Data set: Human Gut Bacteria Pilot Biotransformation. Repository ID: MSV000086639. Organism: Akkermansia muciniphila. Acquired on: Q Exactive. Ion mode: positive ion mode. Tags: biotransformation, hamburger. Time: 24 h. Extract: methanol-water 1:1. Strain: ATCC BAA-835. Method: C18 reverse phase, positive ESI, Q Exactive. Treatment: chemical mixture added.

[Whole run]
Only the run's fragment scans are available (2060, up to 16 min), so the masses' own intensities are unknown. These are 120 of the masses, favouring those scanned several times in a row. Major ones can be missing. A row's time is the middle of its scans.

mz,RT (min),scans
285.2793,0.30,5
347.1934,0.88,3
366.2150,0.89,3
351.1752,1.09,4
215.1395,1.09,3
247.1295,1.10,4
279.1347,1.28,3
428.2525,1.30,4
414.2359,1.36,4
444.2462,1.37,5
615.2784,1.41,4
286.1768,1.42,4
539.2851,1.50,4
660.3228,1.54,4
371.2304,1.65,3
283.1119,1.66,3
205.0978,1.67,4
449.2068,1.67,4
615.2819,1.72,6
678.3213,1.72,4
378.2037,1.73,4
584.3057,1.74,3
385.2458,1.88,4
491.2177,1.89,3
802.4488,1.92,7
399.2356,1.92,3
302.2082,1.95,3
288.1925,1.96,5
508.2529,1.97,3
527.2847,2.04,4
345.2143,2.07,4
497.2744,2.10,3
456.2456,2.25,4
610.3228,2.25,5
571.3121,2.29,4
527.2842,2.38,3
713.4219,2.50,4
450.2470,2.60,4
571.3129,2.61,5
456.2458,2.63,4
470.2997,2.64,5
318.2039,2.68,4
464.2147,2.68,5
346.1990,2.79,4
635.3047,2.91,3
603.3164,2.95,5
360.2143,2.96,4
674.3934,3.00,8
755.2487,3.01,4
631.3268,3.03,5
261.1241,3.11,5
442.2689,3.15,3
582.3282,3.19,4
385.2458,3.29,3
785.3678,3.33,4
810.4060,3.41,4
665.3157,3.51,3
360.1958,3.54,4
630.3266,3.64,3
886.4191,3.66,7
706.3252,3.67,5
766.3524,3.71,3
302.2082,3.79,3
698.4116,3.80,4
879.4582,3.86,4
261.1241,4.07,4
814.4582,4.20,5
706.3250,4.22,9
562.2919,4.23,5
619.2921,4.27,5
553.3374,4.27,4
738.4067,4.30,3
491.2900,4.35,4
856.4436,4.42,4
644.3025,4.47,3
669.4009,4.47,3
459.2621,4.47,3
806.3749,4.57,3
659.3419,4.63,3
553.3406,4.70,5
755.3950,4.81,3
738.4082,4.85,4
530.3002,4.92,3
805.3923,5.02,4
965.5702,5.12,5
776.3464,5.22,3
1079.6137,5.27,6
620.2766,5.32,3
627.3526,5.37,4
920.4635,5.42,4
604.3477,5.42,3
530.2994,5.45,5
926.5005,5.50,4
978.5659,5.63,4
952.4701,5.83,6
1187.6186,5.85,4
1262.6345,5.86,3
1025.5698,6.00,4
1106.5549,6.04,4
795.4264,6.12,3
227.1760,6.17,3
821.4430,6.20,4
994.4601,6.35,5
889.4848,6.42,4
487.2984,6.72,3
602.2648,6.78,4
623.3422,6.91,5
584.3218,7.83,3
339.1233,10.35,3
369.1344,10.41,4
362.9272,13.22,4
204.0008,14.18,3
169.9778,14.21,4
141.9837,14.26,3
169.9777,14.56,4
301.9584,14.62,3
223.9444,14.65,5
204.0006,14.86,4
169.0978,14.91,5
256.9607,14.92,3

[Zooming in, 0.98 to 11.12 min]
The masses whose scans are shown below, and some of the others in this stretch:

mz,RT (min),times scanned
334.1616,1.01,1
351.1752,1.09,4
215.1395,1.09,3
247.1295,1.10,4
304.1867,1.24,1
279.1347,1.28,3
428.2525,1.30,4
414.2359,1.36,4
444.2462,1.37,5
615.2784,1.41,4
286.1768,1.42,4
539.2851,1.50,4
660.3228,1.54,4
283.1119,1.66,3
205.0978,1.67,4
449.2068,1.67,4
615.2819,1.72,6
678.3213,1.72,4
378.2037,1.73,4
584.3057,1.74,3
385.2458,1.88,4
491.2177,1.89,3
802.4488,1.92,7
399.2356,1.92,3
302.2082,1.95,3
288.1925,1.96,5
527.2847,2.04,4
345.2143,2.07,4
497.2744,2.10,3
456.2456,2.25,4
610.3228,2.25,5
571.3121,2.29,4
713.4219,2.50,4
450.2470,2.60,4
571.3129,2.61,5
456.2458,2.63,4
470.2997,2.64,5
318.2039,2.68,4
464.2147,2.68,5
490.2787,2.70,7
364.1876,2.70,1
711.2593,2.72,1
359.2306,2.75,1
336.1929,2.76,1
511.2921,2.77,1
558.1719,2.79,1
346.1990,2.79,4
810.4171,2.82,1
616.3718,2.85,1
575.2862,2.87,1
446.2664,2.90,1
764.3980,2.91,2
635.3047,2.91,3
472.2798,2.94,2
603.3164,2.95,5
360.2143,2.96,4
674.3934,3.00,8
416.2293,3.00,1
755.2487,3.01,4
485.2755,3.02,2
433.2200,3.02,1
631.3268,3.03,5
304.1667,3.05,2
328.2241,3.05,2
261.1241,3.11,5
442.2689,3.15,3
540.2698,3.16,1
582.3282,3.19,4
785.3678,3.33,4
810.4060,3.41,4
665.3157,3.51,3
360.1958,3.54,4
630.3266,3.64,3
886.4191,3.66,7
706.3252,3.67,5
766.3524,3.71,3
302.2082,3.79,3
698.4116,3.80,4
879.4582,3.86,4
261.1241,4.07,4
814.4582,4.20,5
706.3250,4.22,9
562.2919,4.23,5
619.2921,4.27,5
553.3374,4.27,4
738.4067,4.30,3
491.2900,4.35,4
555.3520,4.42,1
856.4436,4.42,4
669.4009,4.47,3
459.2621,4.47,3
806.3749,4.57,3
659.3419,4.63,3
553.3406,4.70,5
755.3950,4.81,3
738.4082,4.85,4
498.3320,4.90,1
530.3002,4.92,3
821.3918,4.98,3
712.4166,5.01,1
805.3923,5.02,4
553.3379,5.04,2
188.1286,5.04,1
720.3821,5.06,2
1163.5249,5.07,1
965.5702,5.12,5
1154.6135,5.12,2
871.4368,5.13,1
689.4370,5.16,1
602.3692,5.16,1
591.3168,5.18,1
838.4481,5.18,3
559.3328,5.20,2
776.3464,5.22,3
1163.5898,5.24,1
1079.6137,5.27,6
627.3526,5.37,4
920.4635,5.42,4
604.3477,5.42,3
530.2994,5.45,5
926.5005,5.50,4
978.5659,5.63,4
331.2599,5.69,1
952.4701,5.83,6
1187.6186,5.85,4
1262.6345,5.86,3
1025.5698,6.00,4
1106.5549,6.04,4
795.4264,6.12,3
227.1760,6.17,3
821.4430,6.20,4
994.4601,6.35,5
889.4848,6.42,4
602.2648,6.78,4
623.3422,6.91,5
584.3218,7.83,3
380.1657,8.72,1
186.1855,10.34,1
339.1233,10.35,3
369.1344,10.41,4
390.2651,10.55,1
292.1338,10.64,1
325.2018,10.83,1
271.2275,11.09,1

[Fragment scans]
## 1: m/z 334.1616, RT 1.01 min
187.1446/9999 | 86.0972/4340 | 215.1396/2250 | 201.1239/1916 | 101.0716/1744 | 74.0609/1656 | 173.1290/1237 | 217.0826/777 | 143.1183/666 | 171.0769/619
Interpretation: Ion C13H24N3O7+, likely [M+H]+ of C13H23N3O7; structure open. Estimated probability 0.96.
Annotated peaks: m/z 217.0826 C8H13N2O5+ (loss of C5H11NO2); m/z 215.1396 C10H19N2O3+ (loss of C3H5NO4); m/z 201.1239 C9H17N2O3+ (loss of C4H7NO4); m/z 187.1446 C9H19N2O2+ (loss of C4H5NO5); m/z 173.1290 C8H17N2O2+ (loss of C5H7NO5); m/z 171.0769 C7H11N2O3+ (loss of C6H13NO4); m/z 143.1183 C7H15N2O+ (loss of C6H9NO6); m/z 101.0716 C4H9N2O+; m/z 86.0972 C5H12N+; m/z 74.0609 C3H8NO+

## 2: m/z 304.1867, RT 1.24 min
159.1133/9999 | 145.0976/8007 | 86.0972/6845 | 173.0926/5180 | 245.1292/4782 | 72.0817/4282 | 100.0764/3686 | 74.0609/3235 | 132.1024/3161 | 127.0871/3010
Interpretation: Ion C13H26N3O5+, likely [M+H]+ of C13H25N3O5; structure open. Estimated probability 0.95.
Structure candidates for C13H25N3O5 [M+H]+, most likely first: Thr-Ala-Ile, CCC(C)C(NC(=O)C(C)NC(=O)C(N)C(C)O)C(=O)O 0.26; Thr-Ala-Leu, CC(C)CC(NC(=O)C(C)NC(=O)C(N)C(C)O)C(=O)O 0.09; none of these 0.65
Annotated peaks: m/z 173.0926 C7H13N2O3+ (loss of C6H13NO2); m/z 159.1133 C7H15N2O2+ (loss of C6H11NO3); m/z 145.0976 C6H13N2O2+ (loss of C7H13NO3); m/z 132.1024 C6H14NO2+ (loss of C7H12N2O3); m/z 127.0871 C6H11N2O+ (loss of C7H15NO4); m/z 100.0764 C5H10NO+; m/z 86.0972 C5H12N+; m/z 74.0609 C3H8NO+; m/z 72.0817 C4H10N+

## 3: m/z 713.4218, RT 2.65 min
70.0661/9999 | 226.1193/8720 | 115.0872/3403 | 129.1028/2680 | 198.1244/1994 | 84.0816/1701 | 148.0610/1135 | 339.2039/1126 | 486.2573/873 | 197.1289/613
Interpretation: Ion C32H57N8O10+, likely [M+H]+ of C32H56N8O10; structure open. Estimated probability 0.85. Likely class: Carboxylic acids and derivatives.
Annotated peaks: m/z 486.2573 C21H36N5O8+; m/z 339.2039 C16H27N4O4+; m/z 226.1193 C10H16N3O3+; m/z 198.1244 C9H16N3O2+; m/z 197.1289 C10H17N2O2+; m/z 148.0610 C5H10NO4+; m/z 129.1028 C6H13N2O+; m/z 115.0872 C5H11N2O+; m/z 84.0816 C5H10N+; m/z 70.0661 C4H8N+

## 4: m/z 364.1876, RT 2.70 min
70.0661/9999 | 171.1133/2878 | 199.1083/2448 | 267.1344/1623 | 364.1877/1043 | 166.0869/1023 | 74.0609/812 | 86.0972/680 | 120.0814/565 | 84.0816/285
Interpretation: Likely Pro-Thr-Phe, CC(O)C(NC(=O)C1CCCN1)C(=O)NC(Cc1ccccc1)C(=O)O or a close isomer (C18H25N3O5, [M+H]+). Estimated probability 0.71.
Annotated peaks: m/z 364.1877 C18H26N3O5+ precursor; m/z 267.1344 C13H19N2O4+ (loss of C5H7NO); m/z 199.1083 C9H15N2O3+ (loss of C9H11NO2); m/z 171.1133 C8H15N2O2+ (loss of C10H11NO3); m/z 166.0869 C9H12NO2+ (loss of C9H14N2O3); m/z 120.0814 C8H10N+; m/z 86.0972 C5H12N+; m/z 74.0609 C3H8NO+; m/z 70.0661 C4H8N+

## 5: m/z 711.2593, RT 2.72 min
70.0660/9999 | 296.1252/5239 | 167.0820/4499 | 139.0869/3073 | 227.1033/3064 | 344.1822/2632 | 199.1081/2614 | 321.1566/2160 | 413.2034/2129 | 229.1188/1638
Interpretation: By mass alone: 167.0820 C8H11N2O2+, 139.0869 C7H11N2O+.

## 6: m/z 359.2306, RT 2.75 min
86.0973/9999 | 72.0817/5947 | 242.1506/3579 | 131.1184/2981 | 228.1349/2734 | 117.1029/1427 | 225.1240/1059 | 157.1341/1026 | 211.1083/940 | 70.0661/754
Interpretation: [M+H]+ of C16H30N4O5; a weak lead is Leu-Gln-Val, CC(C)CC(N)C(=O)NC(CCC(N)=O)C(=O)NC(C(=O)O)C(C)C or something close to it. Estimated probability 0.52.
Structure candidates for C16H30N4O5 [M+H]+, most likely first: Leu-Gln-Val, CC(C)CC(N)C(=O)NC(CCC(N)=O)C(=O)NC(C(=O)O)C(C)C 0.07; Val-Gln-Ile, CCC(C)C(NC(=O)C(CCC(N)=O)NC(=O)C(N)C(C)C)C(=O)O 0.05; Val-Gln-Leu, CC(C)CC(NC(=O)C(CCC(N)=O)NC(=O)C(N)C(C)C)C(=O)O 0.04; none of these 0.84
Annotated peaks: m/z 242.1506 C11H20N3O3+ (loss of C5H11NO2); m/z 228.1349 C10H18N3O3+ (loss of C6H13NO2); m/z 225.1240 C11H17N2O3+ (loss of C5H14N2O2); m/z 211.1083 C10H15N2O3+ (loss of C6H16N2O2); m/z 157.1341 C8H17N2O+; m/z 131.1184 C6H15N2O+; m/z 117.1029 C5H13N2O+; m/z 86.0973 C5H12N+; m/z 72.0817 C4H10N+; m/z 70.0661 C4H8N+

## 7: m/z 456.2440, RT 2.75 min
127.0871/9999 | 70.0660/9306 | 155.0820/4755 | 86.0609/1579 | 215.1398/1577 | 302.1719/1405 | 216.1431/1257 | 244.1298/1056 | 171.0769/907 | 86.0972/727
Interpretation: By mass alone: 171.0769 C7H11N2O3+, 155.0820 C7H11N2O2+, 127.0871 C6H11N2O+, 86.0972 C5H12N+, 86.0609 C4H8NO+.

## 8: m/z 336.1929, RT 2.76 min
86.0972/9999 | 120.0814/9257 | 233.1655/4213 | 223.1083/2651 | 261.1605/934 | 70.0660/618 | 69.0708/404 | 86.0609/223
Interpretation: [M+H]+ of C17H25N3O4; a weak lead is Leu-Phe-Gly, CC(C)CC(N)C(=O)NC(Cc1ccccc1)C(=O)NCC(=O)O or something close to it. Estimated probability 0.52. Likely class: Polypeptides.
Structure candidates for C17H25N3O4 [M+H]+, most likely first: Leu-Phe-Gly, CC(C)CC(N)C(=O)NC(Cc1ccccc1)C(=O)NCC(=O)O 0.38; Ile-Phe-Gly, CCC(C)C(N)C(=O)NC(Cc1ccccc1)C(=O)NCC(=O)O 0.07; none of these 0.55
Annotated peaks: m/z 261.1605 C15H21N2O2+ (loss of C2H5NO2); m/z 233.1655 C14H21N2O+ (loss of C3H5NO3); m/z 223.1083 C11H15N2O3+ (loss of C6H11NO); m/z 120.0814 C8H10N+; m/z 86.0972 C5H12N+; m/z 70.0660 C4H8N+; m/z 69.0708 C5H9+

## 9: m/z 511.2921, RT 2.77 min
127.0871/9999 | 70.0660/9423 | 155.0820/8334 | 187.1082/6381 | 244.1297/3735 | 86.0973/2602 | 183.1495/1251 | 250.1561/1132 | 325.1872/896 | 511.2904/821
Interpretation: By mass alone: 155.0820 C7H11N2O2+, 127.0871 C6H11N2O+, 86.0973 C5H12N+. Often a marker: 86.0973 (leucine or isoleucine immonium); isomers are possible.

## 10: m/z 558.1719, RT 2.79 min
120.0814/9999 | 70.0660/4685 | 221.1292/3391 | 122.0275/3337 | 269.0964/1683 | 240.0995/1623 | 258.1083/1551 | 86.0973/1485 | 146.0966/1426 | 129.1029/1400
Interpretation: Ion C22H32N5O8S2+, likely [M+H]+ of C22H31N5O8S2; structure open. Estimated probability 0.78.
Structure candidates for C22H31N5O8S2 [M+H]+, most likely first: CC(O)C1NC(=O)C(CO)NC(=O)C(N)CSSCC(C(=O)O)NC(=O)C(Cc2ccccc2)NC1=O (in silico) 0.10; none of these 0.90
Annotated peaks: m/z 258.1083 C16H18OS+•; m/z 240.0995 C10H14N3O4+; m/z 221.1292 C12H17N2O2+; m/z 146.0966 C10H12N+; m/z 129.1029 C6H13N2O+; m/z 122.0275 C3H8NO2S+; m/z 120.0814 C8H10N+; m/z 86.0973 C5H12N+; m/z 70.0660 C4H8N+

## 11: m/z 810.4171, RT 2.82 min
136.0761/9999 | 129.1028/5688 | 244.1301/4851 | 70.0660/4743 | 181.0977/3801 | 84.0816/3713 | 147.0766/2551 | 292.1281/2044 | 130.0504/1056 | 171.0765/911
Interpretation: Tentative composition C39H56N9O10+. Estimated probability 0.55.
Annotated peaks: m/z 292.1281 C10H14N9O2+; m/z 244.1301 C10H18N3O4+; m/z 181.0977 C9H13N2O2+; m/z 171.0765 C7H11N2O3+; m/z 147.0766 C5H11N2O3+; m/z 136.0761 C8H10NO+; m/z 130.0504 C5H8NO3+; m/z 129.1028 C6H13N2O+; m/z 84.0816 C5H10N+; m/z 70.0660 C4H8N+

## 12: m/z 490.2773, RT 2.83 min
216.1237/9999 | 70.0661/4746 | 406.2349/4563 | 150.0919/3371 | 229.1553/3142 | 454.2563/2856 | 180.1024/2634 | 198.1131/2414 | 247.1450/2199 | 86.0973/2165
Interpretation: Tentative composition C22H40N3O9+. The call may need more than this one scan. Estimated probability 0.54.
Annotated peaks: m/z 454.2563 C22H36N3O7+ (loss of 2 H2O); m/z 406.2349 C21H32N3O5+; m/z 247.1450 C14H19N2O2+; m/z 229.1553 C11H21N2O3+; m/z 216.1237 C10H18NO4+; m/z 198.1131 C10H16NO3+; m/z 180.1024 C10H14NO2+; m/z 150.0919 C9H12NO+; m/z 86.0973 C5H12N+; m/z 70.0661 C4H8N+

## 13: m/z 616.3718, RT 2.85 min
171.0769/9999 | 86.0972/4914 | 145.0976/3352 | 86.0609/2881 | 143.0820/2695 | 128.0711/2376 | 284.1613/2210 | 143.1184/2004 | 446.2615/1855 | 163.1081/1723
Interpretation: By mass alone: 171.0769 C7H11N2O3+, 163.1081 C6H15N2O3+, 145.0976 C6H13N2O2+, 143.1184 C7H15N2O+, 143.0820 C6H11N2O2+, 128.0711 C6H10NO2+, 86.0972 C5H12N+, 86.0609 C4H8NO+. Often a marker: 86.0972 (leucine or isoleucine immonium); isomers are possible.

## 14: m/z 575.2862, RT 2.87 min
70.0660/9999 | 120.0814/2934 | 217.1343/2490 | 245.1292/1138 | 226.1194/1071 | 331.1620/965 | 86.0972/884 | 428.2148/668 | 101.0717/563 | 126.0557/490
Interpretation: Likely NC(=O)CCC(NC(=O)C1CCCN1C(=O)C1CCCN1C(=O)C(N)Cc1ccccc1)C(=O)NC(CO)C(=O)O or a close isomer (C27H38N6O8, [M+H]+). Estimated probability 0.73.
Annotated peaks: m/z 428.2148 C18H30N5O7+ (loss of C9H9NO); m/z 331.1620 C13H23N4O6+; m/z 245.1292 C14H17N2O2+; m/z 226.1194 C10H16N3O3+; m/z 217.1343 C13H17N2O+; m/z 126.0557 C6H8NO2+; m/z 120.0814 C8H10N+; m/z 101.0717 C4H9N2O+; m/z 86.0972 C5H12N+; m/z 70.0660 C4H8N+

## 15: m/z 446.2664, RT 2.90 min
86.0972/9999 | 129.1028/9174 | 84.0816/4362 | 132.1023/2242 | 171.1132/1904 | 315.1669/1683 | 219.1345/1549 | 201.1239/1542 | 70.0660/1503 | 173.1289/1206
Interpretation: By mass alone: 173.1289 C8H17N2O2+, 171.1132 C8H15N2O2+, 132.1023 C6H14NO2+, 129.1028 C6H13N2O+, 86.0972 C5H12N+. Often a marker: 86.0972 (leucine or isoleucine immonium); isomers are possible.

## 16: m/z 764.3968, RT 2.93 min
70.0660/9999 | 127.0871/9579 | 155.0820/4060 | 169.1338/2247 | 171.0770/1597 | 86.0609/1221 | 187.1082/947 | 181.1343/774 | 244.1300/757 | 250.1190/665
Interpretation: Tentative composition C34H54N9O11+. Estimated probability 0.58.
Annotated peaks: m/z 250.1190 C12H16N3O3+; m/z 244.1300 C10H18N3O4+; m/z 187.1082 C8H15N2O3+; m/z 181.1343 C10H17N2O+; m/z 171.0770 C7H11N2O3+; m/z 169.1338 C9H17N2O+; m/z 155.0820 C7H11N2O2+; m/z 127.0871 C6H11N2O+; m/z 86.0609 C4H8NO+; m/z 70.0660 C4H8N+

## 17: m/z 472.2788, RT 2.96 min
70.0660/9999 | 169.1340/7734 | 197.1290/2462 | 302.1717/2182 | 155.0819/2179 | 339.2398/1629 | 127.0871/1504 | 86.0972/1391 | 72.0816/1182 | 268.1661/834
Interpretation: Ion C21H38N5O7+, likely [M+H]+ of C21H37N5O7; structure open. A better scan would help confirm this. Estimated probability 0.72.
Annotated peaks: m/z 302.1717 C13H24N3O5+ (loss of C8H14N2O2); m/z 268.1661 C13H22N3O3+; m/z 197.1290 C10H17N2O2+; m/z 169.1340 C9H17N2O+; m/z 155.0819 C7H11N2O2+; m/z 127.0871 C6H11N2O+; m/z 86.0972 C5H12N+; m/z 72.0816 C4H10N+; m/z 70.0660 C4H8N+

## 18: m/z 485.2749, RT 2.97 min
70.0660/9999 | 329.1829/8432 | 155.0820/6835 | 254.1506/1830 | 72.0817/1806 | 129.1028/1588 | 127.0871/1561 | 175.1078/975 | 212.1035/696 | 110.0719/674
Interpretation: Tentative composition C21H37N6O7+. A better scan would help confirm this. Estimated probability 0.69.
Annotated peaks: m/z 329.1829 C14H25N4O5+ (loss of C7H12N2O2); m/z 254.1506 C12H20N3O3+; m/z 212.1035 C9H14N3O3+; m/z 175.1078 C7H15N2O3+; m/z 155.0820 C7H11N2O2+; m/z 129.1028 C6H13N2O+; m/z 127.0871 C6H11N2O+; m/z 110.0719 C5H8N3+; m/z 72.0817 C4H10N+; m/z 70.0660 C4H8N+

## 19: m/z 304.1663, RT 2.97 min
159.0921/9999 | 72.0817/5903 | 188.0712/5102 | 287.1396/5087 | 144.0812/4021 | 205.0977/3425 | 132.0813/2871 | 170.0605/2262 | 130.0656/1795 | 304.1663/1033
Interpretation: Likely Val-trp, CC(C)C(N)C(=O)NC(Cc1c[nH]c2ccccc12)C(=O)O or a close isomer (C16H21N3O3, [M+H]+). Estimated probability 0.75.
Annotated peaks: m/z 304.1663 C16H22N3O3+ precursor; m/z 287.1396 C16H19N2O3+ (loss of NH3); m/z 205.0977 C11H13N2O2+ (loss of C5H9NO); m/z 188.0712 C11H10NO2+ (loss of C5H12N2O); m/z 170.0605 C11H8NO+ (loss of C5H14N2O2); m/z 159.0921 C10H11N2+ (loss of C6H11NO3); m/z 144.0812 C10H10N+ (loss of C6H12N2O3); m/z 132.0813 C9H10N+ (loss of C7H12N2O3); m/z 130.0656 C9H8N+ (loss of C7H14N2O3); m/z 72.0817 C4H10N+

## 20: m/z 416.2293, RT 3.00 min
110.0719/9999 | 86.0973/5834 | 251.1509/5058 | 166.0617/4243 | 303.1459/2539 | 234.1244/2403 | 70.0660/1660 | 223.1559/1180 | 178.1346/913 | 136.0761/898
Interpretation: [M+H]+ of C21H29N5O4; a weak lead is CCC(C)C(N)C(=O)NC(Cc1cnc[nH]1)C(=O)NC(Cc1ccccc1)C(=O)O or something close to it. Estimated probability 0.52. Likely class: Polypeptides.
Structure candidates for C21H29N5O4 [M+H]+, most likely first: CCC(C)C(N)C(=O)NC(Cc1cnc[nH]1)C(=O)NC(Cc1ccccc1)C(=O)O 0.19; CC(C)CC(N)C(=O)NC(Cc1cnc[nH]1)C(=O)NC(Cc1ccccc1)C(=O)O 0.04; none of these 0.77
Annotated peaks: m/z 303.1459 C15H19N4O3+ (loss of C6H11NO); m/z 251.1509 C12H19N4O2+ (loss of C9H11NO2); m/z 234.1244 C12H16N3O2+ (loss of C9H14N2O2); m/z 223.1559 C11H19N4O+ (loss of C10H11NO3); m/z 178.1346 C10H16N3+; m/z 166.0617 C7H8N3O2+; m/z 136.0761 C8H10NO+; m/z 110.0719 C5H8N3+; m/z 86.0973 C5H12N+; m/z 70.0660 C4H8N+

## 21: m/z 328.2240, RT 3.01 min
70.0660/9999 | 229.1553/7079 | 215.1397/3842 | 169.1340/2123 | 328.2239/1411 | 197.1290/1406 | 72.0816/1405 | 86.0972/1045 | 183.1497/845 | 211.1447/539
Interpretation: [M+H]+ of C16H29N3O4; a weak lead is Diprotin B, CC(C)CC(NC(=O)C1CCCN1C(=O)C(N)C(C)C)C(=O)O or something close to it. Estimated probability 0.52.
Structure candidates for C16H29N3O4 [M+H]+, most likely first: Diprotin B, CC(C)CC(NC(=O)C1CCCN1C(=O)C(N)C(C)C)C(=O)O 0.30; CCC(C)C(NC(=O)C1CCCN1C(=O)C(N)C(C)C)C(=O)O 0.11; none of these 0.59
Annotated peaks: m/z 328.2239 C16H30N3O4+ precursor; m/z 229.1553 C11H21N2O3+ (loss of C5H9NO); m/z 215.1397 C10H19N2O3+ (loss of C6H11NO); m/z 211.1447 C11H19N2O2+ (loss of C5H11NO2); m/z 197.1290 C10H17N2O2+ (loss of C6H13NO2); m/z 183.1497 C10H19N2O+ (loss of C6H11NO3); m/z 169.1340 C9H17N2O+ (loss of C7H13NO3); m/z 86.0972 C5H12N+; m/z 72.0816 C4H10N+; m/z 70.0660 C4H8N+

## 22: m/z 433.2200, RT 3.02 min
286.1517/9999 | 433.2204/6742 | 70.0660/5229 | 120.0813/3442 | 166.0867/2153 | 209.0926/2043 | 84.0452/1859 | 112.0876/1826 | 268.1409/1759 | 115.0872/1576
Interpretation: Ion C20H29N6O5+, likely [M+H]+ of C20H28N6O5; structure open. Estimated probability 0.85.
Structure candidates, most likely first: N=C(N)NCCCC(NC(=O)C1CCC(=O)N1)C(=O)NC(Cc1ccccc1)C(=O)O as [M+H]+ (in silico) 0.16; Glu-Arg-Phe, NC(N)=NCCCC(NC(=O)C(N)CCC(=O)O)C(=O)NC(Cc1ccccc1)C(=O)O as [M+H-H2O]+ 0.05; none of these 0.79
Annotated peaks: m/z 433.2204 C20H29N6O5+ precursor; m/z 286.1517 C11H20N5O4+ (loss of C9H9NO); m/z 268.1409 C11H18N5O3+ (loss of C9H11NO2); m/z 209.0926 C10H13N2O3+; m/z 166.0867 C9H12NO2+; m/z 120.0813 C8H10N+; m/z 115.0872 C5H11N2O+; m/z 112.0876 C5H10N3+; m/z 84.0452 C4H6NO+; m/z 70.0660 C4H8N+

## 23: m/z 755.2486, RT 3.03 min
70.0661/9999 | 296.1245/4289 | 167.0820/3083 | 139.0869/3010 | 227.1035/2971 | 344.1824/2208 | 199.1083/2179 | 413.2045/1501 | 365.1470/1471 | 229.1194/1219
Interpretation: Tentative composition C27H44N6O17P+. Estimated probability 0.53.
Annotated peaks: m/z 344.1824 C15H26N3O6+; m/z 296.1245 C13H18N3O5+; m/z 229.1194 C10H17N2O4+; m/z 227.1035 C10H15N2O4+; m/z 70.0661 C4H8N+

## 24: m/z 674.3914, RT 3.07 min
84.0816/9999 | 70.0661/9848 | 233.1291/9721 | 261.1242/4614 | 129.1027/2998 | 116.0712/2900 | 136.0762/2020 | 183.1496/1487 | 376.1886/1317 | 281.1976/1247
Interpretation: Tentative composition C33H52N7O8+. A better scan would help confirm this. Estimated probability 0.63.
Annotated peaks: m/z 376.1886 C19H26N3O5+; m/z 261.1242 C14H17N2O3+; m/z 233.1291 C13H17N2O2+; m/z 183.1496 C10H19N2O+; m/z 136.0762 C8H10NO+; m/z 129.1027 C6H13N2O+; m/z 116.0712 C5H10NO2+; m/z 84.0816 C5H10N+; m/z 70.0661 C4H8N+

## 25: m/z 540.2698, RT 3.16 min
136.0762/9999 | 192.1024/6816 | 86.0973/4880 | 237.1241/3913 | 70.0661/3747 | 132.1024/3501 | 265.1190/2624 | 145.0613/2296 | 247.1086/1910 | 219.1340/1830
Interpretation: Ion C24H38N5O9+, likely [M+H]+ of C24H37N5O9; structure open. Estimated probability 1.00.
Structure candidates for C24H37N5O9 [M+H]+, most likely first: CC(C)CC(NC(=O)C(CO)NC(=O)CNC(=O)C(NC(=O)C(N)Cc1ccc(O)cc1)C(C)O)C(=O)O (in silico) 0.17; none of these 0.83
Annotated peaks: m/z 265.1190 C13H17N2O4+; m/z 247.1086 C13H15N2O3+; m/z 237.1241 C12H17N2O3+; m/z 219.1340 C9H19N2O4+; m/z 192.1024 C11H14NO2+; m/z 145.0613 C5H9N2O3+; m/z 136.0762 C8H10NO+; m/z 132.1024 C6H14NO2+; m/z 86.0973 C5H12N+; m/z 70.0661 C4H8N+

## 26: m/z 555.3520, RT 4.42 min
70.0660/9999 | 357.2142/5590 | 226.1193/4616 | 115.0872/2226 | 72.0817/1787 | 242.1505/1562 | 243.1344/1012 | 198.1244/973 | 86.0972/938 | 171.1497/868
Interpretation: Ion C26H47N6O7+, likely [M+H]+ of C26H46N6O7; structure open. Estimated probability 0.98.
Annotated peaks: m/z 357.2142 C16H29N4O5+ (loss of C10H18N2O2); m/z 243.1344 C11H19N2O4+; m/z 242.1505 C11H20N3O3+; m/z 226.1193 C10H16N3O3+; m/z 198.1244 C9H16N3O2+; m/z 171.1497 C9H19N2O+; m/z 115.0872 C5H11N2O+; m/z 86.0972 C5H12N+; m/z 72.0817 C4H10N+; m/z 70.0660 C4H8N+

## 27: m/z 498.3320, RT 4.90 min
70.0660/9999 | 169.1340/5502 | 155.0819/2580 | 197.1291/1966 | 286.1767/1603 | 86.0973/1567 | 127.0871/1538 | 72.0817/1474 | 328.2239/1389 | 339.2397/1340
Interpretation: Ion C24H44N5O6+, likely [M+H]+ of C24H43N5O6; structure open. Estimated probability 0.99.
Annotated peaks: m/z 339.2397 C17H31N4O3+ (loss of C7H13NO3); m/z 328.2239 C16H30N3O4+ (loss of C8H14N2O2); m/z 286.1767 C13H24N3O4+; m/z 197.1291 C10H17N2O2+; m/z 169.1340 C9H17N2O+; m/z 155.0819 C7H11N2O2+; m/z 127.0871 C6H11N2O+; m/z 86.0973 C5H12N+; m/z 72.0817 C4H10N+; m/z 70.0660 C4H8N+

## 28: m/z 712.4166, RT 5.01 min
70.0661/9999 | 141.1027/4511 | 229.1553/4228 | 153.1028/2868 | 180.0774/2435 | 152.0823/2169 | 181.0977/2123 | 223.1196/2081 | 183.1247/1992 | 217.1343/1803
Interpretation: By mass alone: 153.1028 C8H13N2O+, 152.0823 C7H10N3O+, 141.1027 C7H13N2O+.

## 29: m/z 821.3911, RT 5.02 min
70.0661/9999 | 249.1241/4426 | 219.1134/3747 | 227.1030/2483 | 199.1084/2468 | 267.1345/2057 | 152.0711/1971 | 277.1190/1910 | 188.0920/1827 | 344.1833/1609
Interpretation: Tentative composition C37H57N8O11S+. The call may need more than this one scan. Estimated probability 0.62.
Structure candidates for C37H56N8O11S [M+H]+, most likely first: CCC(C)C(NC(=O)C1CCCN1C(=O)C(CCSC)NC(=O)C(N)CC(=O)O)C(=O)NC(CCC(N)=O)C(=O)NC(C)C(=O)NC(Cc1ccccc1)C(=O)O 0.11; none of these 0.89
Annotated peaks: m/z 277.1190 C14H17N2O4+; m/z 267.1345 C13H19N2O4+; m/z 227.1030 C10H15N2O4+; m/z 188.0920 C8H14NO4+; m/z 70.0661 C4H8N+

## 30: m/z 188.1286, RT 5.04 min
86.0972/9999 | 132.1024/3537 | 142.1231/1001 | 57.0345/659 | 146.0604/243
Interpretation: Ion C9H18NO3+, likely [M+H]+ of C9H17NO3; structure open. Estimated probability 0.98.
Structure candidates for C9H17NO3 [M+H]+, most likely first: 4-methyl-2-(propanoylamino)pentanoic acid, CCC(=O)NC(CC(C)C)C(=O)O 0.22; none of these 0.78
Annotated peaks: m/z 142.1231 C8H16NO+ (loss of CH2O2); m/z 132.1024 C6H14NO2+ (loss of C3H4O); m/z 86.0972 C5H12N+ (loss of C4H6O3); m/z 57.0345 C3H5O+ (loss of C6H13NO2)

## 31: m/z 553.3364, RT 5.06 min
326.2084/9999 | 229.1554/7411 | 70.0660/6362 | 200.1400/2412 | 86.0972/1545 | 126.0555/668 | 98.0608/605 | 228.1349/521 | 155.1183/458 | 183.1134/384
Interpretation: [M+H]+ of C26H44N6O7; a weak lead is CCC(C)C(NC(=O)C(N)CC(N)=O)C(=O)N1CCCC1C(=O)N1CCCC1C(=O)NC(CC(C)C)C(=O)O or something close to it. A better scan would help confirm this. Estimated probability 0.52.
Annotated peaks: m/z 326.2084 C16H28N3O4+; m/z 229.1554 C11H21N2O3+; m/z 228.1349 C10H18N3O3+; m/z 200.1400 C9H18N3O2+; m/z 155.1183 C8H15N2O+; m/z 126.0555 C6H8NO2+; m/z 98.0608 C5H8NO+; m/z 86.0972 C5H12N+; m/z 70.0660 C4H8N+

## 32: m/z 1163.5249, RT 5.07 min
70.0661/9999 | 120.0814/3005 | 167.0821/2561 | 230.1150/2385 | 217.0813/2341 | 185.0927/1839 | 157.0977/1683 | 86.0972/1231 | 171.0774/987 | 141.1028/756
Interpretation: By mass alone: 171.0774 C7H11N2O3+, 167.0821 C8H11N2O2+, 157.0977 C7H13N2O2+, 141.1028 C7H13N2O+, 120.0814 C8H10N+, 86.0972 C5H12N+. Often a marker: 120.0814 (phenylalanine immonium); isomers are possible.

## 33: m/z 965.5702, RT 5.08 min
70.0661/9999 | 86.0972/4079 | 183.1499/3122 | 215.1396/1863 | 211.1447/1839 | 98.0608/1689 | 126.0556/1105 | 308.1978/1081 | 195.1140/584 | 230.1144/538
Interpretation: Tentative composition C45H77N10O13+. Estimated probability 0.61.
Structure candidates for C45H76N10O13 [M+H]+, most likely first: CCC(C)C(N)C(=O)N1CCCC1C(=O)N1CCCC1C(=O)NC(CC(C)C)C(=O)NC(C(=O)NC(CCC(N)=O)C(=O)NC(C(=O)N1CCCC1C(=O)NC(C(=O)O)C(C)C)C(C)O)C(C)O 0.12; none of these 0.88
Annotated peaks: m/z 308.1978 C16H26N3O3+; m/z 230.1144 C9H16N3O4+; m/z 215.1396 C10H19N2O3+; m/z 211.1447 C11H19N2O2+; m/z 195.1140 C10H15N2O2+; m/z 183.1499 C10H19N2O+; m/z 126.0556 C6H8NO2+; m/z 98.0608 C5H8NO+; m/z 86.0972 C5H12N+; m/z 70.0661 C4H8N+

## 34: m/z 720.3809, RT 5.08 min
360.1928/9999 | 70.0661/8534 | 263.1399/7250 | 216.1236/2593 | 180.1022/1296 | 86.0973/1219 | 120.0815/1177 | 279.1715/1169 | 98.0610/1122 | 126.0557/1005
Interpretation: By mass alone: 126.0557 C6H8NO2+, 120.0815 C8H10N+, 86.0973 C5H12N+.

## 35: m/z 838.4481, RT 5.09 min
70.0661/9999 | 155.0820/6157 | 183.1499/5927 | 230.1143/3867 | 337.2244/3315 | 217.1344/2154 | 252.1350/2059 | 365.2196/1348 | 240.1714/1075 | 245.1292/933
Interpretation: [M+H]+ of C41H59N9O10; a weak lead is CCC(C)C(NC(=O)C1CCCN1C(=O)CNC(=O)C1CCCN1C(=O)C(Cc1ccccc1)NC(=O)C1CCCN1)C(=O)N1CCCC1C(=O)NC(CC(N)=O)C(=O)O or something close to it. Estimated probability 0.51.
Structure candidates for C41H59N9O10 [M+H]+, most likely first: CCC(C)C(NC(=O)C1CCCN1C(=O)CNC(=O)C1CCCN1C(=O)C(Cc1ccccc1)NC(=O)C1CCCN1)C(=O)N1CCCC1C(=O)NC(CC(N)=O)C(=O)O 0.42; CC(C)CC(NC(=O)C1CCCN1C(=O)CNC(=O)C1CCCN1C(=O)C(Cc1ccccc1)NC(=O)C1CCCN1)C(=O)N1CCCC1C(=O)NC(CC(N)=O)C(=O)O (in silico) 0.03; none of these 0.55
Annotated peaks: m/z 365.2196 C18H29N4O4+; m/z 252.1350 C12H18N3O3+; m/z 245.1292 C14H17N2O2+; m/z 240.1714 C12H22N3O2+; m/z 230.1143 C9H16N3O4+; m/z 217.1344 C13H17N2O+; m/z 183.1499 C10H19N2O+; m/z 155.0820 C7H11N2O2+; m/z 70.0661 C4H8N+

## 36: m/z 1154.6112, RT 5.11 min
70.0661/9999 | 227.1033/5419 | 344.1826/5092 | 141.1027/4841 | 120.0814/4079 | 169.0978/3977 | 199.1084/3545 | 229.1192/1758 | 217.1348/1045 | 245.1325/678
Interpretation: By mass alone: 169.0978 C8H13N2O2+, 141.1027 C7H13N2O+, 120.0814 C8H10N+. Often a marker: 120.0814 (phenylalanine immonium); isomers are possible.

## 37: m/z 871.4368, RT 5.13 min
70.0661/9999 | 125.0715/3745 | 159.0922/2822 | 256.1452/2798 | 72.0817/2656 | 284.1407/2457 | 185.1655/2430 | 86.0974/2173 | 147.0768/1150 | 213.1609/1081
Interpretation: Ion C40H59N10O12+, likely [M+H]+ of C40H58N10O12; structure open. Estimated probability 0.78.
Annotated peaks: m/z 284.1407 C16H18N3O2+; m/z 256.1452 C15H18N3O+; m/z 213.1609 C11H21N2O2+; m/z 185.1655 C10H21N2O+; m/z 159.0922 C10H11N2+; m/z 147.0768 C5H11N2O3+; m/z 125.0715 C6H9N2O+; m/z 86.0974 C5H12N+; m/z 72.0817 C4H10N+; m/z 70.0661 C4H8N+

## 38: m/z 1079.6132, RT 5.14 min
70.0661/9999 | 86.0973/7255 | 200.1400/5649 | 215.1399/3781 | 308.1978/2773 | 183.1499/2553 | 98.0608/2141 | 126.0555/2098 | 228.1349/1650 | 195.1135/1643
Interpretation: [M+H]+ of C49H82N12O15; a weak lead is CCC(C)C(NC(=O)C(N)CC(N)=O)C(=O)N1CCCC1C(=O)N1CCCC1C(=O)NC(CC(C)C)C(=O)NC(C(=O)NC(CCC(N)=O)C(=O)NC(C(=O)N1CCCC1C(=O)NC(C(=O)O)C(C)C)C(C)O)C(C)O or something close to it. Estimated probability 0.52.
Structure candidates for C49H82N12O15 [M+H]+, most likely first: CCC(C)C(NC(=O)C(N)CC(N)=O)C(=O)N1CCCC1C(=O)N1CCCC1C(=O)NC(CC(C)C)C(=O)NC(C(=O)NC(CCC(N)=O)C(=O)NC(C(=O)N1CCCC1C(=O)NC(C(=O)O)C(C)C)C(C)O)C(C)O 0.25; none of these 0.75
Annotated peaks: m/z 308.1978 C16H26N3O3+; m/z 228.1349 C10H18N3O3+; m/z 215.1399 C10H19N2O3+; m/z 200.1400 C9H18N3O2+; m/z 195.1135 C10H15N2O2+; m/z 183.1499 C10H19N2O+; m/z 126.0555 C6H8NO2+; m/z 98.0608 C5H8NO+; m/z 86.0973 C5H12N+; m/z 70.0661 C4H8N+

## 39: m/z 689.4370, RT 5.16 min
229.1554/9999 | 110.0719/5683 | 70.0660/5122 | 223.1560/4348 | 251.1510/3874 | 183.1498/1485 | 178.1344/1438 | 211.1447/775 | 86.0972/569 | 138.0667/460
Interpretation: [M+H]+ of C34H56N8O7; a weak lead is CC(C)CC(NC(=O)C1CCCN1C(=O)C(CC(C)C)NC(=O)C1CCCN1C(=O)C(CC(C)C)NC(=O)C(N)Cc1cnc[nH]1)C(=O)O or something close to it. Estimated probability 0.51.
Structure candidates for C34H56N8O7 [M+H]+, most likely first: CC(C)CC(NC(=O)C1CCCN1C(=O)C(CC(C)C)NC(=O)C1CCCN1C(=O)C(CC(C)C)NC(=O)C(N)Cc1cnc[nH]1)C(=O)O 0.31; CC(C)CC(N)C(=O)NC(Cc1cnc[nH]1)C(=O)NC(CC(C)C)C(=O)N1CCCC1C(=O)NC(CC(C)C)C(=O)N1CCCC1C(=O)O 0.04; none of these 0.65
Annotated peaks: m/z 251.1510 C12H19N4O2+; m/z 229.1554 C11H21N2O3+; m/z 223.1560 C11H19N4O+; m/z 211.1447 C11H19N2O2+; m/z 183.1498 C10H19N2O+; m/z 178.1344 C10H16N3+; m/z 138.0667 C6H8N3O+; m/z 110.0719 C5H8N3+; m/z 86.0972 C5H12N+; m/z 70.0660 C4H8N+

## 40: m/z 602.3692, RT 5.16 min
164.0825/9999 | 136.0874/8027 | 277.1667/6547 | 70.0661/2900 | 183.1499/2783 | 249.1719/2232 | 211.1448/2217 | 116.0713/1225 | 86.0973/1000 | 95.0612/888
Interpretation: By mass alone: 136.0874 C7H10N3+, 116.0713 C5H10NO2+, 95.0612 C5H7N2+.

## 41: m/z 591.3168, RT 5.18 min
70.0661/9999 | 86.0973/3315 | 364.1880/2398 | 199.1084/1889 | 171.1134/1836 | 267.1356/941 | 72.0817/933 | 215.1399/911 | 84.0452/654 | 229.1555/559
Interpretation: Tentative composition C28H43N6O8+. The call may need more than this one scan. Estimated probability 0.62.
Annotated peaks: m/z 364.1880 C18H26N3O5+; m/z 229.1555 C11H21N2O3+; m/z 215.1399 C10H19N2O3+; m/z 199.1084 C9H15N2O3+; m/z 171.1134 C8H15N2O2+; m/z 86.0973 C5H12N+; m/z 84.0452 C4H6NO+; m/z 72.0817 C4H10N+; m/z 70.0661 C4H8N+

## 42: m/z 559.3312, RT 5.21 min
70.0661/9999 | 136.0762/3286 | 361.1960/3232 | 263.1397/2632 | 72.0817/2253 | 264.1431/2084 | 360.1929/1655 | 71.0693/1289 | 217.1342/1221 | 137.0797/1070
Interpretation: By mass alone: 136.0762 C8H10NO+. Often a marker: 136.0762 (tyrosine immonium); isomers are possible.

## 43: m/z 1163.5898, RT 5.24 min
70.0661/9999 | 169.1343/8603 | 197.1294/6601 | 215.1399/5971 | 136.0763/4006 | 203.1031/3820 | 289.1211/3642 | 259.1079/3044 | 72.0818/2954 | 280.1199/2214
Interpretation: By mass alone: 169.1343 C9H17N2O+, 136.0763 C8H10NO+. Often a marker: 136.0763 (tyrosine immonium); isomers are possible.

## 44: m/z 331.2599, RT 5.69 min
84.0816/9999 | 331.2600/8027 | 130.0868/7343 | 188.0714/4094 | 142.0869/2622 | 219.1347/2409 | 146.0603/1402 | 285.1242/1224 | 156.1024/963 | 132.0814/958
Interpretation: Ion C17H35N2O4+, likely [M+H]+ of C17H34N2O4; structure open. Estimated probability 0.92.
Annotated peaks: m/z 331.2600 C17H35N2O4+ precursor; m/z 219.1347 C9H19N2O4+ (loss of C8H16); m/z 156.1024 C8H14NO2+ (loss of C9H21NO2); m/z 146.0603 C9H8NO+; m/z 142.0869 C7H12NO2+ (loss of C10H23NO2); m/z 132.0814 C9H10N+; m/z 130.0868 C6H12NO2+; m/z 84.0816 C5H10N+

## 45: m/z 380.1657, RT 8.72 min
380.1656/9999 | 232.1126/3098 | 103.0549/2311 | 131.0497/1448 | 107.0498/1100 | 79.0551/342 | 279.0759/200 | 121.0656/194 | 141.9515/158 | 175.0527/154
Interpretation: Ion formula C26H22NO2+; adduct and structure open. Estimated probability 0.95.
Annotated peaks: m/z 380.1656 C26H22NO2+ precursor; m/z 232.1126 C17H14N+ (loss of C9H8O2); m/z 131.0497 C9H7O+; m/z 121.0656 C8H9O+; m/z 107.0498 C7H7O+; m/z 103.0549 C8H7+; m/z 79.0551 C6H7+

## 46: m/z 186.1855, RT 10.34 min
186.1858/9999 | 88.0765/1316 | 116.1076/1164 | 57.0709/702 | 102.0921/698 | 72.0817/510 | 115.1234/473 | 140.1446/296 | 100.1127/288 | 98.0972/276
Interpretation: Ion C11H24NO+, likely [M+H]+ of C11H23NO; structure open. Estimated probability 0.98.
Annotated peaks: m/z 186.1858 C11H24NO+ precursor; m/z 140.1446 C9H18N+ (loss of C2H6O); m/z 116.1076 C6H14NO+ (loss of C5H10); m/z 102.0921 C5H12NO+ (loss of C6H12); m/z 100.1127 C6H14N+ (loss of C5H10O); m/z 98.0972 C6H12N+ (loss of C5H12O); m/z 88.0765 C4H10NO+ (loss of C7H14); m/z 72.0817 C4H10N+ (loss of C7H14O); m/z 57.0709 C4H9+ (loss of C7H15NO)

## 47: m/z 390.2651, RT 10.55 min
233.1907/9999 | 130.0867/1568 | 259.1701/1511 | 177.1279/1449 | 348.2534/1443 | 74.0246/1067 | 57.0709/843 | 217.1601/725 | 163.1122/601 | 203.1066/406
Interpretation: Ion formula C23H36NO4+; adduct and structure open. Estimated probability 0.95.
Annotated peaks: m/z 259.1701 C17H23O2+ (loss of C6H13NO2); m/z 233.1907 C16H25O+ (loss of C7H11NO3); m/z 217.1601 C15H21O+ (loss of C8H15NO3); m/z 203.1066 C13H15O2+ (loss of C10H21NO2); m/z 177.1279 C12H17O+; m/z 163.1122 C11H15O+; m/z 130.0867 C6H12NO2+; m/z 74.0246 C2H4NO2+; m/z 57.0709 C4H9+

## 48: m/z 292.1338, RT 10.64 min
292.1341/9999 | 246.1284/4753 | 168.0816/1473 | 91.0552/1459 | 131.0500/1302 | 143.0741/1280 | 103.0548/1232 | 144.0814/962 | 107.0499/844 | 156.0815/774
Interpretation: Ion C19H18NO2+, likely [M+H]+ of C19H17NO2; structure open. Estimated probability 1.00.
Structure candidates for C19H17NO2 [M+H]+, most likely first: 2-(naphthalen-2-ylamino)-3-phenylpropanoic acid, O=C(O)C(Cc1ccccc1)Nc1ccc2ccccc2c1 0.24; 3-phenyl-2-(3-phenylpyrrol-1-yl)propanoic acid, O=C(O)C(Cc1ccccc1)n1ccc(-c2ccccc2)c1 0.17; 2-(naphthalen-1-ylamino)-3-phenylpropanoic acid, O=C(O)C(Cc1ccccc1)Nc1cccc2ccccc12 0.09; none of these 0.50
Annotated peaks: m/z 292.1341 C19H18NO2+ precursor; m/z 246.1284 C18H16N+ (loss of CH2O2); m/z 168.0816 C12H10N+ (loss of C7H8O2); m/z 156.0815 C11H10N+ (loss of C8H8O2); m/z 144.0814 C10H10N+ (loss of C9H8O2); m/z 143.0741 C10H9N+•; m/z 131.0500 C9H7O+ (loss of C10H11NO); m/z 107.0499 C7H7O+ (loss of C12H11NO); m/z 103.0548 C8H7+ (loss of C11H11NO2); m/z 91.0552 C7H7+

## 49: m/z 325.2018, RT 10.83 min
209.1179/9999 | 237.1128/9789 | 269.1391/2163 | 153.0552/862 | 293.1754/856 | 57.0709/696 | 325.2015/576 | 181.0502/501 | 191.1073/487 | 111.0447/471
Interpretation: Tentative composition C18H29O5+. Estimated probability 0.84.
Annotated peaks: m/z 325.2015 C18H29O5+ precursor; m/z 293.1754 C17H25O4+ (loss of CH4O); m/z 269.1391 C14H21O5+ (loss of C4H8); m/z 237.1128 C13H17O4+ (loss of C5H12O); m/z 209.1179 C12H17O3+ (loss of C6H12O2); m/z 191.1073 C12H15O2+ (loss of C6H14O3); m/z 181.0502 C9H9O4+ (loss of C9H20O); m/z 153.0552 C8H9O3+ (loss of C10H20O2); m/z 111.0447 C6H7O2+; m/z 57.0709 C4H9+

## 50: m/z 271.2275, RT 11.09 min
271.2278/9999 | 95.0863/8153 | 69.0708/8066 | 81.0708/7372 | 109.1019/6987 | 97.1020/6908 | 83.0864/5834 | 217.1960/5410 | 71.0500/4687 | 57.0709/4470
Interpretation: Ion C16H31O3+, likely [M+H]+ of C16H30O3; structure open. Estimated probability 0.92.
Annotated peaks: m/z 271.2278 C16H31O3+ precursor; m/z 217.1960 C16H25+ (loss of 3 H2O); m/z 109.1019 C8H13+ (loss of C8H18O3); m/z 97.1020 C7H13+ (loss of C9H18O3); m/z 95.0863 C7H11+ (loss of C9H20O3); m/z 83.0864 C6H11+ (loss of C10H20O3); m/z 81.0708 C6H9+ (loss of C10H22O3); m/z 71.0500 C4H7O+; m/z 69.0708 C5H9+; m/z 57.0709 C4H9+

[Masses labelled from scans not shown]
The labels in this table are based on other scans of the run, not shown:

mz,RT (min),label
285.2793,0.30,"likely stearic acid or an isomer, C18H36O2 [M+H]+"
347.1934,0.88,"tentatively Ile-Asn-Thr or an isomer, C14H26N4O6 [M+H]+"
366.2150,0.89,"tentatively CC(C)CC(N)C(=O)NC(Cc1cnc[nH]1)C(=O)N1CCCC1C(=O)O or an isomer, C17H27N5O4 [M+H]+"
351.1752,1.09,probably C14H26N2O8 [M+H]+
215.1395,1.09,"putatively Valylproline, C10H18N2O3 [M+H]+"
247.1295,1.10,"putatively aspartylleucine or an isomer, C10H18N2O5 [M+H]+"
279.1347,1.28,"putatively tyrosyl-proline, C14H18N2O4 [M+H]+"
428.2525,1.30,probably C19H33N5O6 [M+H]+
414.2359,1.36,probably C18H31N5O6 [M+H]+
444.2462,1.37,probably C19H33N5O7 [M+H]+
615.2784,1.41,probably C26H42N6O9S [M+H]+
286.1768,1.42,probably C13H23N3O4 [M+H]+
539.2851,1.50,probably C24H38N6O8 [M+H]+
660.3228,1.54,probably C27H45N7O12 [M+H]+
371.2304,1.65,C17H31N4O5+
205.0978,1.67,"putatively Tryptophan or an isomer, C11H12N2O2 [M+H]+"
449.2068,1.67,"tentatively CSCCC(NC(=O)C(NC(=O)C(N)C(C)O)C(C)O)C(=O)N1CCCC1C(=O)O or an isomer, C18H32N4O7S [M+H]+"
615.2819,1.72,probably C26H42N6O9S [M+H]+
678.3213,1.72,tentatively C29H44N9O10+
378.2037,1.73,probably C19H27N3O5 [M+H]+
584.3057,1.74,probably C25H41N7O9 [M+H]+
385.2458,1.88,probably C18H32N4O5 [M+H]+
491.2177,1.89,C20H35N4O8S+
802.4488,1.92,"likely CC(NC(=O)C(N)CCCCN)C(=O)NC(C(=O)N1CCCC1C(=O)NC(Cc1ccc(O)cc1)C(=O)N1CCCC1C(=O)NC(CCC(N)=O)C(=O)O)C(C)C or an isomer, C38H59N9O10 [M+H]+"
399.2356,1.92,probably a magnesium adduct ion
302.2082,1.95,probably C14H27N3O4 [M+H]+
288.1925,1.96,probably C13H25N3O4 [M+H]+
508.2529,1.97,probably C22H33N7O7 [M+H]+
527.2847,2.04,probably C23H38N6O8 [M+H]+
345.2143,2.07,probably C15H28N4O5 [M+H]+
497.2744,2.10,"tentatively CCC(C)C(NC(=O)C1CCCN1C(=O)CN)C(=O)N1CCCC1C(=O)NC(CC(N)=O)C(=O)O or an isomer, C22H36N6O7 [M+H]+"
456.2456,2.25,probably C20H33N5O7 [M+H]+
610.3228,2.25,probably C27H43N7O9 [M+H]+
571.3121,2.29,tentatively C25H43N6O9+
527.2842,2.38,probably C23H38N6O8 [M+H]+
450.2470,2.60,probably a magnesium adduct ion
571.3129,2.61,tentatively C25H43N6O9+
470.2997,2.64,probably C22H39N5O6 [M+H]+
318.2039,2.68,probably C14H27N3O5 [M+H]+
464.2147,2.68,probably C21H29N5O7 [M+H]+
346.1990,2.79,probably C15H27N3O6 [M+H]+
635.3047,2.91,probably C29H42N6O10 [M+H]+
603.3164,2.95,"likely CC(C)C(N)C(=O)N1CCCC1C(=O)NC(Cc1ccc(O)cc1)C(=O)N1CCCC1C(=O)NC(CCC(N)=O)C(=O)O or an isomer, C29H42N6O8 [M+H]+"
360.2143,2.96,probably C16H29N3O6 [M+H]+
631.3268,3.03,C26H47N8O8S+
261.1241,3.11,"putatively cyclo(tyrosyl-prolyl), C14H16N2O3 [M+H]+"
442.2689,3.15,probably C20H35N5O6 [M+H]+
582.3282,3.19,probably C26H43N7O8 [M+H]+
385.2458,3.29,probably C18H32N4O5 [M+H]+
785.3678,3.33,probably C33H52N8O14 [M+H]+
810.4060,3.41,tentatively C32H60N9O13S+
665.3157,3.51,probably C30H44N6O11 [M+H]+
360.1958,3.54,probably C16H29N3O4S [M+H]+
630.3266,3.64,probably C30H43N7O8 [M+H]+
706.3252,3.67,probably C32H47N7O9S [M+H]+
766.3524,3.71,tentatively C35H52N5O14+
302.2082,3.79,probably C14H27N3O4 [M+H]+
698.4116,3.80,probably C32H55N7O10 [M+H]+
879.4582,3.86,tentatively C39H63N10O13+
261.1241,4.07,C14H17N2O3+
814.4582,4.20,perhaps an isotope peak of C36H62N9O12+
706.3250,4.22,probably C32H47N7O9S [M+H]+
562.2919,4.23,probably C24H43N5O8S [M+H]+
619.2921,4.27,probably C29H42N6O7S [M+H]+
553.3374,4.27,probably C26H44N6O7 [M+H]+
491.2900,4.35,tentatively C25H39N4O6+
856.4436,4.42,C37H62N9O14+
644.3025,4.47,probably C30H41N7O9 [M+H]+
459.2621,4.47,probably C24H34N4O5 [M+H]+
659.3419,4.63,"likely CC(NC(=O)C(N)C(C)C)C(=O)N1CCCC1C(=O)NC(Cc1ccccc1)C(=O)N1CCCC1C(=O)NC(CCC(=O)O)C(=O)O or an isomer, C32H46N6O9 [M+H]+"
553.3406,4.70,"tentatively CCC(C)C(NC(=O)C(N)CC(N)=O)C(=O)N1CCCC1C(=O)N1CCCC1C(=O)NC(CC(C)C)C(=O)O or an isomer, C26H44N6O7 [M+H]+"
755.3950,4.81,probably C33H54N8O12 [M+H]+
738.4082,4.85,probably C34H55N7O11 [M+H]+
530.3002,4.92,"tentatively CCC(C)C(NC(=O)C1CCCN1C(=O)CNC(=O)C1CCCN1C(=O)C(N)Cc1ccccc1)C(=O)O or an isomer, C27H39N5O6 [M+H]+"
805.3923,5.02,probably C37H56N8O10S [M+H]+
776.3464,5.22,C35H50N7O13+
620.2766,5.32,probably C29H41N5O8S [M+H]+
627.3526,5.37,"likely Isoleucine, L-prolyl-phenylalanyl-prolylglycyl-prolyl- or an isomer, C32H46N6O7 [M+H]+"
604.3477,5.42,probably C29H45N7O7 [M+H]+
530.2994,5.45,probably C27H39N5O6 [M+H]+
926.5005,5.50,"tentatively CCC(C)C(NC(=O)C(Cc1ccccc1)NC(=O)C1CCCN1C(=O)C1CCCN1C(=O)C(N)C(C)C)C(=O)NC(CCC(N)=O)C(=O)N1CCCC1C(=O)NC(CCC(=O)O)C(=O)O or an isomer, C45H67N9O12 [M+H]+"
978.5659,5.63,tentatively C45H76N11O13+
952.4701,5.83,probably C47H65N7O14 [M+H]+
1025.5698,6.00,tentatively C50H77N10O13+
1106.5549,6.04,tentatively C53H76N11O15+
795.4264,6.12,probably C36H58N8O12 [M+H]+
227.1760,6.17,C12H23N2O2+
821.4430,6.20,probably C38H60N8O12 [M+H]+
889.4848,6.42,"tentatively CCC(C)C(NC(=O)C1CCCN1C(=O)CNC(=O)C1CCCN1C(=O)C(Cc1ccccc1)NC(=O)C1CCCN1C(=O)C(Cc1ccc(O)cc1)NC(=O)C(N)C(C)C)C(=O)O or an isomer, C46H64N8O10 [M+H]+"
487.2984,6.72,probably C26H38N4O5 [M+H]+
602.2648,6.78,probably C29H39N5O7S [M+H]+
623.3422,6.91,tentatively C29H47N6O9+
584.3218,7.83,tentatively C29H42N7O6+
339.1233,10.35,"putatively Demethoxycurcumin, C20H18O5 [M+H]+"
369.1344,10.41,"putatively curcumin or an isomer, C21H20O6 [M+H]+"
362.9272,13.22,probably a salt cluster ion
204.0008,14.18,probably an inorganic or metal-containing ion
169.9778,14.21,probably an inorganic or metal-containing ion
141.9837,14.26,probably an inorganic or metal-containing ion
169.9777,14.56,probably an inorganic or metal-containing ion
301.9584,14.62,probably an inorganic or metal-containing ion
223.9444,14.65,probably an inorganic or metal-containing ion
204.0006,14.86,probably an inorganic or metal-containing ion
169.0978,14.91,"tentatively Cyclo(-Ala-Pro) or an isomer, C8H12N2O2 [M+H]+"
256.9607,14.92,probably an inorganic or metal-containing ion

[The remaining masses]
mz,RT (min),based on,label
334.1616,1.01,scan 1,probably C13H23N3O7 [M+H]+
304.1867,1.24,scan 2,probably C13H25N3O5 [M+H]+
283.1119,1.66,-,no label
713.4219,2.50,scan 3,probably C32H56N8O10 [M+H]+
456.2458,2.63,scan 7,no label
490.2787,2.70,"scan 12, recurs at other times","tentatively C22H40N3O9+ (perhaps background, or a peak's tail)"
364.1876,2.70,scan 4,"likely Pro-Thr-Phe or an isomer, C18H25N3O5 [M+H]+"
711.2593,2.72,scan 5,no label
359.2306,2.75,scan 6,"tentatively Leu-Gln-Val or an isomer, C16H30N4O5 [M+H]+"
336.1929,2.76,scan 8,"tentatively Leu-Phe-Gly or an isomer, C17H25N3O4 [M+H]+"
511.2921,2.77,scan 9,no label
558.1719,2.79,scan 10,probably C22H31N5O8S2 [M+H]+
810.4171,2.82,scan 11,tentatively C39H56N9O10+
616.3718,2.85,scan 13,no label
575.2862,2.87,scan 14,"likely NC(=O)CCC(NC(=O)C1CCCN1C(=O)C1CCCN1C(=O)C(N)Cc1ccccc1)C(=O)NC(CO)C(=O)O or an isomer, C27H38N6O8 [M+H]+"
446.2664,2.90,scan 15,no label
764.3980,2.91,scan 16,tentatively C34H54N9O11+
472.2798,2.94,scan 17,probably C21H37N5O7 [M+H]+
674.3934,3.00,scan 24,tentatively C33H52N7O8+
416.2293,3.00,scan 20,"tentatively CCC(C)C(N)C(=O)NC(Cc1cnc[nH]1)C(=O)NC(Cc1ccccc1)C(=O)O or an isomer, C21H29N5O4 [M+H]+"
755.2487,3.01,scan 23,tentatively C27H44N6O17P+
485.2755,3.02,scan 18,tentatively C21H37N6O7+
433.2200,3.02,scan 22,probably C20H28N6O5 [M+H]+
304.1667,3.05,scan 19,"likely Val-trp or an isomer, C16H21N3O3 [M+H]+"
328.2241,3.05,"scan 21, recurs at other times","tentatively Diprotin B or an isomer, C16H29N3O4 [M+H]+ (perhaps background, or a peak's tail)"
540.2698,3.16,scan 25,probably C24H37N5O9 [M+H]+
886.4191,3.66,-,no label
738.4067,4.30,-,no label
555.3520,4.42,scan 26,probably C26H46N6O7 [M+H]+
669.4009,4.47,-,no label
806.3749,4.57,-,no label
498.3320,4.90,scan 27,probably C24H43N5O6 [M+H]+
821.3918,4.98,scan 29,tentatively C37H57N8O11S+
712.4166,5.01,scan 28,no label
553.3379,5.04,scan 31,"tentatively CCC(C)C(NC(=O)C(N)CC(N)=O)C(=O)N1CCCC1C(=O)N1CCCC1C(=O)NC(CC(C)C)C(=O)O or an isomer, C26H44N6O7 [M+H]+"
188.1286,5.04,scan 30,probably C9H17NO3 [M+H]+
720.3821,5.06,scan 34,no label
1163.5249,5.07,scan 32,no label
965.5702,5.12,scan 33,tentatively C45H77N10O13+
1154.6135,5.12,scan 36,no label
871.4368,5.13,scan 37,probably C40H58N10O12 [M+H]+
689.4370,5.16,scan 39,"tentatively CC(C)CC(NC(=O)C1CCCN1C(=O)C(CC(C)C)NC(=O)C1CCCN1C(=O)C(CC(C)C)NC(=O)C(N)Cc1cnc[nH]1)C(=O)O or an isomer, C34H56N8O7 [M+H]+"
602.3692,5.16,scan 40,no label
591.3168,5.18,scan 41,tentatively C28H43N6O8+
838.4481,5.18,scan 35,"tentatively CCC(C)C(NC(=O)C1CCCN1C(=O)CNC(=O)C1CCCN1C(=O)C(Cc1ccccc1)NC(=O)C1CCCN1)C(=O)N1CCCC1C(=O)NC(CC(N)=O)C(=O)O or an isomer, C41H59N9O10 [M+H]+"
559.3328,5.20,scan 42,no label
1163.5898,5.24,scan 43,no label
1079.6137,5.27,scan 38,"tentatively CCC(C)C(NC(=O)C(N)CC(N)=O)C(=O)N1CCCC1C(=O)N1CCCC1C(=O)NC(CC(C)C)C(=O)NC(C(=O)NC(CCC(N)=O)C(=O)NC(C(=O)N1CCCC1C(=O)NC(C(=O)O)C(C)C)C(C)O)C(C)O or an isomer, C49H82N12O15 [M+H]+"
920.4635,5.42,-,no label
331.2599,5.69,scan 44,probably C17H34N2O4 [M+H]+
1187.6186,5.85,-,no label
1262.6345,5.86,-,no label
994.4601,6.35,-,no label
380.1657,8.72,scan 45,C26H22NO2+
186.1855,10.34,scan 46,probably C11H23NO [M+H]+
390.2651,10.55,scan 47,C23H36NO4+
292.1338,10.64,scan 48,probably C19H17NO2 [M+H]+
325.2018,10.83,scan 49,tentatively C18H29O5+
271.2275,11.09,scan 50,probably C16H30O3 [M+H]+